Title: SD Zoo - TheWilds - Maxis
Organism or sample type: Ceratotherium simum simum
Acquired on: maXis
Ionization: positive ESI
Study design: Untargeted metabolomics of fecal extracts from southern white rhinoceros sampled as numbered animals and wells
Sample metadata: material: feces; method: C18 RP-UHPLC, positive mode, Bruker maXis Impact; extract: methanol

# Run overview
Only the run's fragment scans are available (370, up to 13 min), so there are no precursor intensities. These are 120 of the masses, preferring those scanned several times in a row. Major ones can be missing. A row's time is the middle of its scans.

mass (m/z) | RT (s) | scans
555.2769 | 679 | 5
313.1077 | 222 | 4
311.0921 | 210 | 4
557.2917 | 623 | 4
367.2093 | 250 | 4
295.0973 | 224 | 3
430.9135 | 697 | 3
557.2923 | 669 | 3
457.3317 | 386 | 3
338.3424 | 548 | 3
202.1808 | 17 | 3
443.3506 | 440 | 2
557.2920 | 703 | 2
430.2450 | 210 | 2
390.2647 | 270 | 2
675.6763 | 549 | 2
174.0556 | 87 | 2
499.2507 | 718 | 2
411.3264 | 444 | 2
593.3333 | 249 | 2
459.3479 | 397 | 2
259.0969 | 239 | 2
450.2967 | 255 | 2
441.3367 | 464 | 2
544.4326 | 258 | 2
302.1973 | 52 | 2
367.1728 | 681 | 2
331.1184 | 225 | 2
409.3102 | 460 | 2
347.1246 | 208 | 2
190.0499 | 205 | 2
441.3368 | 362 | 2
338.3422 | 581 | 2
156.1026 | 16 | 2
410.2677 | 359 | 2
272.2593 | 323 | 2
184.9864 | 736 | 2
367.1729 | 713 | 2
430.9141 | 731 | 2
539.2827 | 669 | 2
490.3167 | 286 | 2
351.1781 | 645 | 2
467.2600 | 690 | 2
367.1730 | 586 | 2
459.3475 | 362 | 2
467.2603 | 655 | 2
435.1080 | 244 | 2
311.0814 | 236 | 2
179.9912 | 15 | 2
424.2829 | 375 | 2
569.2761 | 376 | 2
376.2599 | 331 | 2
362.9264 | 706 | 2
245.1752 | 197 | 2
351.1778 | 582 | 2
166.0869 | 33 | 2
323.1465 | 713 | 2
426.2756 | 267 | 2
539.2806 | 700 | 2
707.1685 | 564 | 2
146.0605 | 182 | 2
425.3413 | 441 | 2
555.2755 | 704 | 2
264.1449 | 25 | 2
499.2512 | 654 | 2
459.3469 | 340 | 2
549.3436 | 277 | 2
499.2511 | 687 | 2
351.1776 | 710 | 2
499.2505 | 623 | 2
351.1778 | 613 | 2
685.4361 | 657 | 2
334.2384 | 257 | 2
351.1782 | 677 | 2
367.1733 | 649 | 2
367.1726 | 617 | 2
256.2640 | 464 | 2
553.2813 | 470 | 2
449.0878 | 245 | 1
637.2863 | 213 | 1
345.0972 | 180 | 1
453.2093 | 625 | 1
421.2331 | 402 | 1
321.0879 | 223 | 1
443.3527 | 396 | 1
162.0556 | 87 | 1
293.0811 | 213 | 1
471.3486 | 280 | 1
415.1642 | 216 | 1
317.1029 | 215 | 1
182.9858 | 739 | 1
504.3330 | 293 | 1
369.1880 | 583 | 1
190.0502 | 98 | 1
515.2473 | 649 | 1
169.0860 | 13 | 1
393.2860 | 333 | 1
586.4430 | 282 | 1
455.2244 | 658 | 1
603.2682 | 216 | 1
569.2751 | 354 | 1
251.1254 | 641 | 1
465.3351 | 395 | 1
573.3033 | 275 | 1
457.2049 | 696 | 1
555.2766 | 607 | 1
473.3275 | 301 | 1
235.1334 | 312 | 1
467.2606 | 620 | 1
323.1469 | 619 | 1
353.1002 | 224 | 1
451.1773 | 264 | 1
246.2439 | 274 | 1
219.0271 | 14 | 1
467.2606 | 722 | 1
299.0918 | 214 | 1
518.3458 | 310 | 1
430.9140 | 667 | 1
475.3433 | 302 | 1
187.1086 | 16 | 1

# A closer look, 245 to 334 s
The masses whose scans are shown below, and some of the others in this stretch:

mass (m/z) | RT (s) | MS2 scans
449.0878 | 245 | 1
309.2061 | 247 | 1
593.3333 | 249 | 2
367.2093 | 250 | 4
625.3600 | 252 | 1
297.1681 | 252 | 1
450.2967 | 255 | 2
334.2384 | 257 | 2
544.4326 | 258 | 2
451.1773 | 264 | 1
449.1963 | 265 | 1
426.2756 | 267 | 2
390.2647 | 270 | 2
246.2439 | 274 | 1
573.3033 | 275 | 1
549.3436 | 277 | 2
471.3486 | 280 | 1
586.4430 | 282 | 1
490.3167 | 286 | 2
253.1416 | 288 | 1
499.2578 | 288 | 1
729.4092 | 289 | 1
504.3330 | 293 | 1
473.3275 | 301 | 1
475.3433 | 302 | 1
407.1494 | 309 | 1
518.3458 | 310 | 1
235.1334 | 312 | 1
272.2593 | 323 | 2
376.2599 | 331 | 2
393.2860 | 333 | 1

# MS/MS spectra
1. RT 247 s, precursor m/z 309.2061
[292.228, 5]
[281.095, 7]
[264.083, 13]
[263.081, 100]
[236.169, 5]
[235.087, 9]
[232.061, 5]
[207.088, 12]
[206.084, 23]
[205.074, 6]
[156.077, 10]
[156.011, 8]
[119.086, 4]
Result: Best ion formula, uncertain: C18H29O4+. A better scan would help confirm this. Much of the strong signal is not assigned to this ion.

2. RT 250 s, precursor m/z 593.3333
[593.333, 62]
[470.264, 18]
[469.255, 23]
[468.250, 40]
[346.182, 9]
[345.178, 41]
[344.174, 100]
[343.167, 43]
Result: C33H45N4O6+; most likely C33H44N4O6 as [M+H]+. No structure assigned. Class: Tetrapyrroles and derivatives.
Chance of each structure for C33H44N4O6 [M+H]+:
CCC1=C(C)C(=O)NC1CC1=NC(=Cc2[nH]c(CC3NC(=O)C(CC)C3C)c(C)c2CCC(=O)O)C(CCC(=O)O)=C1C (in silico), p=0.12
CCC=C(C)C(Cc1[nH]c(C=C2N=C(CC3NC(=O)C(C)=C3CC)C(C)=C2CCC(=O)O)c(CCC(=O)O)c1C)NC=O, p=0.04
not listed, p=0.84
Annotated peaks:
468.250 C26H34N3O5+ loss of C7H11NO
469.255 C30H33N2O3+
470.264 C26H36N3O5+ loss of C7H9NO
593.333 precursor

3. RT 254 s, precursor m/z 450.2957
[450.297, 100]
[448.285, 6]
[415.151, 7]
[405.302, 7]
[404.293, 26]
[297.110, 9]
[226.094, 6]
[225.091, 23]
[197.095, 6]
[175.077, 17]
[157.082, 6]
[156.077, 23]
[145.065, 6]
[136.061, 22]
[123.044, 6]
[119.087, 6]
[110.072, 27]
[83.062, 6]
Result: Best ion formula, uncertain: C24H40N3O5+. A better scan would help confirm this.
Annotated peaks:
83.062 C4H7N2+
110.072 C5H8N3+
119.087 C9H11+
136.061 C4H10NO4+
145.065 C10H9O+
156.077 C6H10N3O2+
175.077 C11H11O2+
404.293 C23H38N3O3+ loss of CH2O2
450.297 precursor

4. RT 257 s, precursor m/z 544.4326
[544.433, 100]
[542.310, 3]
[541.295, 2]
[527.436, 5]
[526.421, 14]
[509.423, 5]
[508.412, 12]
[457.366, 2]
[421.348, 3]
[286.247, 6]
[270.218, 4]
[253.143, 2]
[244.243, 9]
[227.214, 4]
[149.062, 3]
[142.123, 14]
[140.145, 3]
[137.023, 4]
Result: Neutral losses: H2O to 526.421, 2 H2O to 508.412. Formula candidates: C29H58N3O6+ 0.60. The first would be C29H57N3O6 as [M+H]+. Assuming C29H58N3O6+: assigned ions: 526.421 C29H56N3O5+, 508.412 C29H54N3O4+, 457.366 C25H49N2O5+, 270.218 C14H28N3O2+, 244.243 C13H30N3O+, 227.214 C13H27N2O+, 149.062 C9H9O2+, 142.123 C8H16NO+, 140.145 C9H18N+, 137.023 C7H5O3+. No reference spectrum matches.

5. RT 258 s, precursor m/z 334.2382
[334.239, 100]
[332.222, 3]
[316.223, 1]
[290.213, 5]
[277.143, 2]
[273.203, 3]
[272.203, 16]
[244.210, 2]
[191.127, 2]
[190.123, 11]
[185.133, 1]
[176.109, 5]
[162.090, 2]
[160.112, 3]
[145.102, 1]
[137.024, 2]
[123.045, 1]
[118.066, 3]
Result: C20H32NO3+; most likely C20H31NO3 as [M+H]+. No structure assigned.
Annotated peaks:
118.066 C8H8N+
137.024 C7H5O3+ loss of C13H27N
145.102 C11H13+ loss of C9H19NO3
160.112 C11H14N+ loss of C9H18O3
176.109 C11H14NO+ loss of C9H18O2
185.133 C14H17+ loss of C6H15NO3
190.123 C12H16NO+ loss of C8H16O2
244.210 C17H26N+ loss of C3H6O3
272.203 C18H26NO+ loss of C2H6O2
290.213 C18H28NO2+ loss of C2H4O
334.239 precursor

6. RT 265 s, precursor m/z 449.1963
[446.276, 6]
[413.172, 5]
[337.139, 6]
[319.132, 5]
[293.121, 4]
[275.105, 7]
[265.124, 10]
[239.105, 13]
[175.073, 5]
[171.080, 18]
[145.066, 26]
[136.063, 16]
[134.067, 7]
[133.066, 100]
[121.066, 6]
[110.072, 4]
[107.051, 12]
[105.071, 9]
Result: C27H29O6+; most likely C27H28O6 as [M+H]+. No structure assigned.
Annotated peaks:
105.071 C8H9+
107.051 C7H7O+
121.066 C8H9O+
133.066 C9H9O+
145.066 C10H9O+
171.080 C12H11O+
265.124 C18H17O2+ loss of C9H12O4
293.121 C19H17O3+ loss of C8H12O3
319.132 C21H19O3+ loss of C6H10O3

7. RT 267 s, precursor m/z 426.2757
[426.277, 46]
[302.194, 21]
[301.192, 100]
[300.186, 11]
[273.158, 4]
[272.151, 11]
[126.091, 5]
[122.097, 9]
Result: Best ion formula, uncertain: C25H36N3O3+.
Annotated peaks:
122.097 C8H12N+
126.091 C7H12NO+
301.192 C18H25N2O2+ loss of C7H11NO
426.277 precursor

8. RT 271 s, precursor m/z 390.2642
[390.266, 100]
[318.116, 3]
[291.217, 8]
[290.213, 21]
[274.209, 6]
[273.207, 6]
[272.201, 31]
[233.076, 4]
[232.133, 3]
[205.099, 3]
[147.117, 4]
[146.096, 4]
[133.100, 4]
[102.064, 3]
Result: C23H36NO4+; most likely C23H35NO4 as [M+H]+. No structure assigned.
Annotated peaks:
146.096 C10H12N+
147.117 C11H15+
232.133 C14H18NO2+ loss of C9H18O2
272.201 C18H26NO+ loss of C5H10O3
290.213 C18H28NO2+ loss of C5H8O2
390.266 precursor

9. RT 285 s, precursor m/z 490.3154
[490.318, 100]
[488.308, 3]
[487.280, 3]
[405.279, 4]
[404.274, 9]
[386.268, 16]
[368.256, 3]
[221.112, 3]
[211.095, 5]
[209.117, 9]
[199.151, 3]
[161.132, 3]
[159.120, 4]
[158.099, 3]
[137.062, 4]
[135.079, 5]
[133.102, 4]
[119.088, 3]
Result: Best ion formula, uncertain: C28H44NO6+. A better scan would help confirm this.
Annotated peaks:
133.102 C10H13+
137.062 C8H9O2+
158.099 C11H12N+
161.132 C12H17+
199.151 C15H19+
209.117 C12H17O3+
490.318 precursor

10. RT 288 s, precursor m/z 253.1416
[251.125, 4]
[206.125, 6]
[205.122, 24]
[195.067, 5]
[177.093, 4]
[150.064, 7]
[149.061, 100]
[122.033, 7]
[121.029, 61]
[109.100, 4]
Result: Ion formula C12H22NaO4+; adduct and structure open. Another ion of the same compound would help confirm this.

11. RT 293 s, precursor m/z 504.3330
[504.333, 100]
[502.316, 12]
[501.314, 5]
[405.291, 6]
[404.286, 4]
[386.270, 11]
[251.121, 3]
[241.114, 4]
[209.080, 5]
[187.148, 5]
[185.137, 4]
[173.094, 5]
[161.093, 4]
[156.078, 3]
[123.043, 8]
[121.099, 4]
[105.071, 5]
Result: Best ion formula, uncertain: C29H46NO6+. A better scan would help confirm this.

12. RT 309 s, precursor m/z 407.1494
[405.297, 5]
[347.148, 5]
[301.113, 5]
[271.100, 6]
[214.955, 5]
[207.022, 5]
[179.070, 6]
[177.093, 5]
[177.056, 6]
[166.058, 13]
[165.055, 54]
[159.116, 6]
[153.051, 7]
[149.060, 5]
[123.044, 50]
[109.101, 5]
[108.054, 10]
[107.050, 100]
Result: C24H23O6+; most likely C24H22O6 as [M+H]+. No structure assigned.
Annotated peaks:
107.050 C7H7O+
109.101 C8H13+
149.060 C9H9O2+
165.055 C9H9O3+
177.056 C10H9O3+
177.093 C11H13O2+
179.070 C10H11O3+
271.100 C16H15O4+ loss of C8H8O2

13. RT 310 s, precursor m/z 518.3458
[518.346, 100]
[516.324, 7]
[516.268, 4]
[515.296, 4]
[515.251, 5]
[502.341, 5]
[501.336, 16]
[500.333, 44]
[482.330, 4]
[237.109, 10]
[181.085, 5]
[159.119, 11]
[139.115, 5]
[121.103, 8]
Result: Best ion formula, uncertain: C30H48NO6+. A better scan would help confirm this.

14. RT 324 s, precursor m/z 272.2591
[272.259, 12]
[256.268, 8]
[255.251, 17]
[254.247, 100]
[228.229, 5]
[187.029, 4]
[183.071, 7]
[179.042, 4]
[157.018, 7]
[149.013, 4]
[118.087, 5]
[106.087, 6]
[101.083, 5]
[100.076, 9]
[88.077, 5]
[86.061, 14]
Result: Formula candidates: C16H34NO2+ 0.84. The first would be C16H33NO2 as [M+H]+. Assuming C16H34NO2+: peaks explained: 254.247 C16H32NO+, 118.087 C5H12NO2+, 106.087 C4H12NO2+, 100.076 C5H10NO+, 88.077 C4H10NO+, 86.061 C4H8NO+. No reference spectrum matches.

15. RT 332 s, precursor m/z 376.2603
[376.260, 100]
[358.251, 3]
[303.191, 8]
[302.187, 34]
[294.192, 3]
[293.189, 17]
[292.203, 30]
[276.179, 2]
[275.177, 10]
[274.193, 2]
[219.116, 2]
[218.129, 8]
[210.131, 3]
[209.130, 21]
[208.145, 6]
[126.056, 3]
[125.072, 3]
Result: Likely CC(C)(C)C(=O)Nc1cc(NC(=O)C(C)(C)C)cc(NC(=O)C(C)(C)C)c1 (C21H33N3O3, [M+H]+). Class: Benzene and substituted derivatives.
Chance of each structure for C21H33N3O3 [M+H]+:
CC(C)(C)C(=O)Nc1cc(NC(=O)C(C)(C)C)cc(NC(=O)C(C)(C)C)c1, p=0.71
not listed, p=0.29
Annotated peaks:
125.072 C6H9N2O+
126.056 C6H8NO2+
208.145 C11H18N3O+ loss of C10H16O2
209.130 C11H17N2O2+ loss of C10H17NO
218.129 C12H16N3O+ loss of C9H18O2
219.116 C12H15N2O2+ loss of C9H19NO
274.193 C16H24N3O+ loss of C5H10O2
275.177 C16H23N2O2+ loss of C5H11NO
292.203 C16H26N3O2+ loss of C5H8O
302.187 C17H24N3O2+ loss of C4H10O
358.251 C21H32N3O2+ loss of H2O
376.260 precursor

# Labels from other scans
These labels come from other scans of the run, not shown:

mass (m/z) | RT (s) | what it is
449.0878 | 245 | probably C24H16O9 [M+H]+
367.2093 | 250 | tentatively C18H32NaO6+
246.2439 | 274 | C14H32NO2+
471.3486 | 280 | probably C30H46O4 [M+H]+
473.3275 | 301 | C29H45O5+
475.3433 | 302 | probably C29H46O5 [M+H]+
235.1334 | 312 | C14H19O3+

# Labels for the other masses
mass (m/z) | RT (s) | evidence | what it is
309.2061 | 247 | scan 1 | tentatively C18H29O4+ (the spectrum may be mixed)
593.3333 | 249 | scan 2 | probably C33H44N4O6 [M+H]+
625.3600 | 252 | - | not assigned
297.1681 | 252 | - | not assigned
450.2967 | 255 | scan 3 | tentatively C24H40N3O5+
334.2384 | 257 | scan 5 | probably C20H31NO3 [M+H]+
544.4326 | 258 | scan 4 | not assigned
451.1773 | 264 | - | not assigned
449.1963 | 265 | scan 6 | probably C27H28O6 [M+H]+
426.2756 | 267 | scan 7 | tentatively C25H36N3O3+
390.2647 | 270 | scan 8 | probably C23H35NO4 [M+H]+
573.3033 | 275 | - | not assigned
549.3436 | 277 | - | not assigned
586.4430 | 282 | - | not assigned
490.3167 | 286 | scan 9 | tentatively C28H44NO6+
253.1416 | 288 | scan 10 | probably C12H22NaO4+
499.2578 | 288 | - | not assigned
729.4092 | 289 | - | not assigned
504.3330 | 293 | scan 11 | tentatively C29H46NO6+
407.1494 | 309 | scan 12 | probably C24H22O6 [M+H]+
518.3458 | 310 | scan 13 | tentatively C30H48NO6+
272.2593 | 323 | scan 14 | not assigned
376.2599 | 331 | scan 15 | likely CC(C)(C)C(=O)Nc1cc(NC(=O)C(C)(C)C)cc(NC(=O)C(C)(C)C)c1, C21H33N3O3 [M+H]+, usually a lab contaminant
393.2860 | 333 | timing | probably [M+NH4]+ of the molecule that gives 376.2599 (C21H33N3O3), usually a lab contaminant

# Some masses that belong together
- At 331 s, 2 masses probably come from one molecule, likely CC(C)(C)C(=O)Nc1cc(NC(=O)C(C)(C)C)cc(NC(=O)C(C)(C)C)c1 (C21H33N3O3), usually a lab contaminant: 376.2599 [M+H]+ and 393.2860 [M+NH4]+.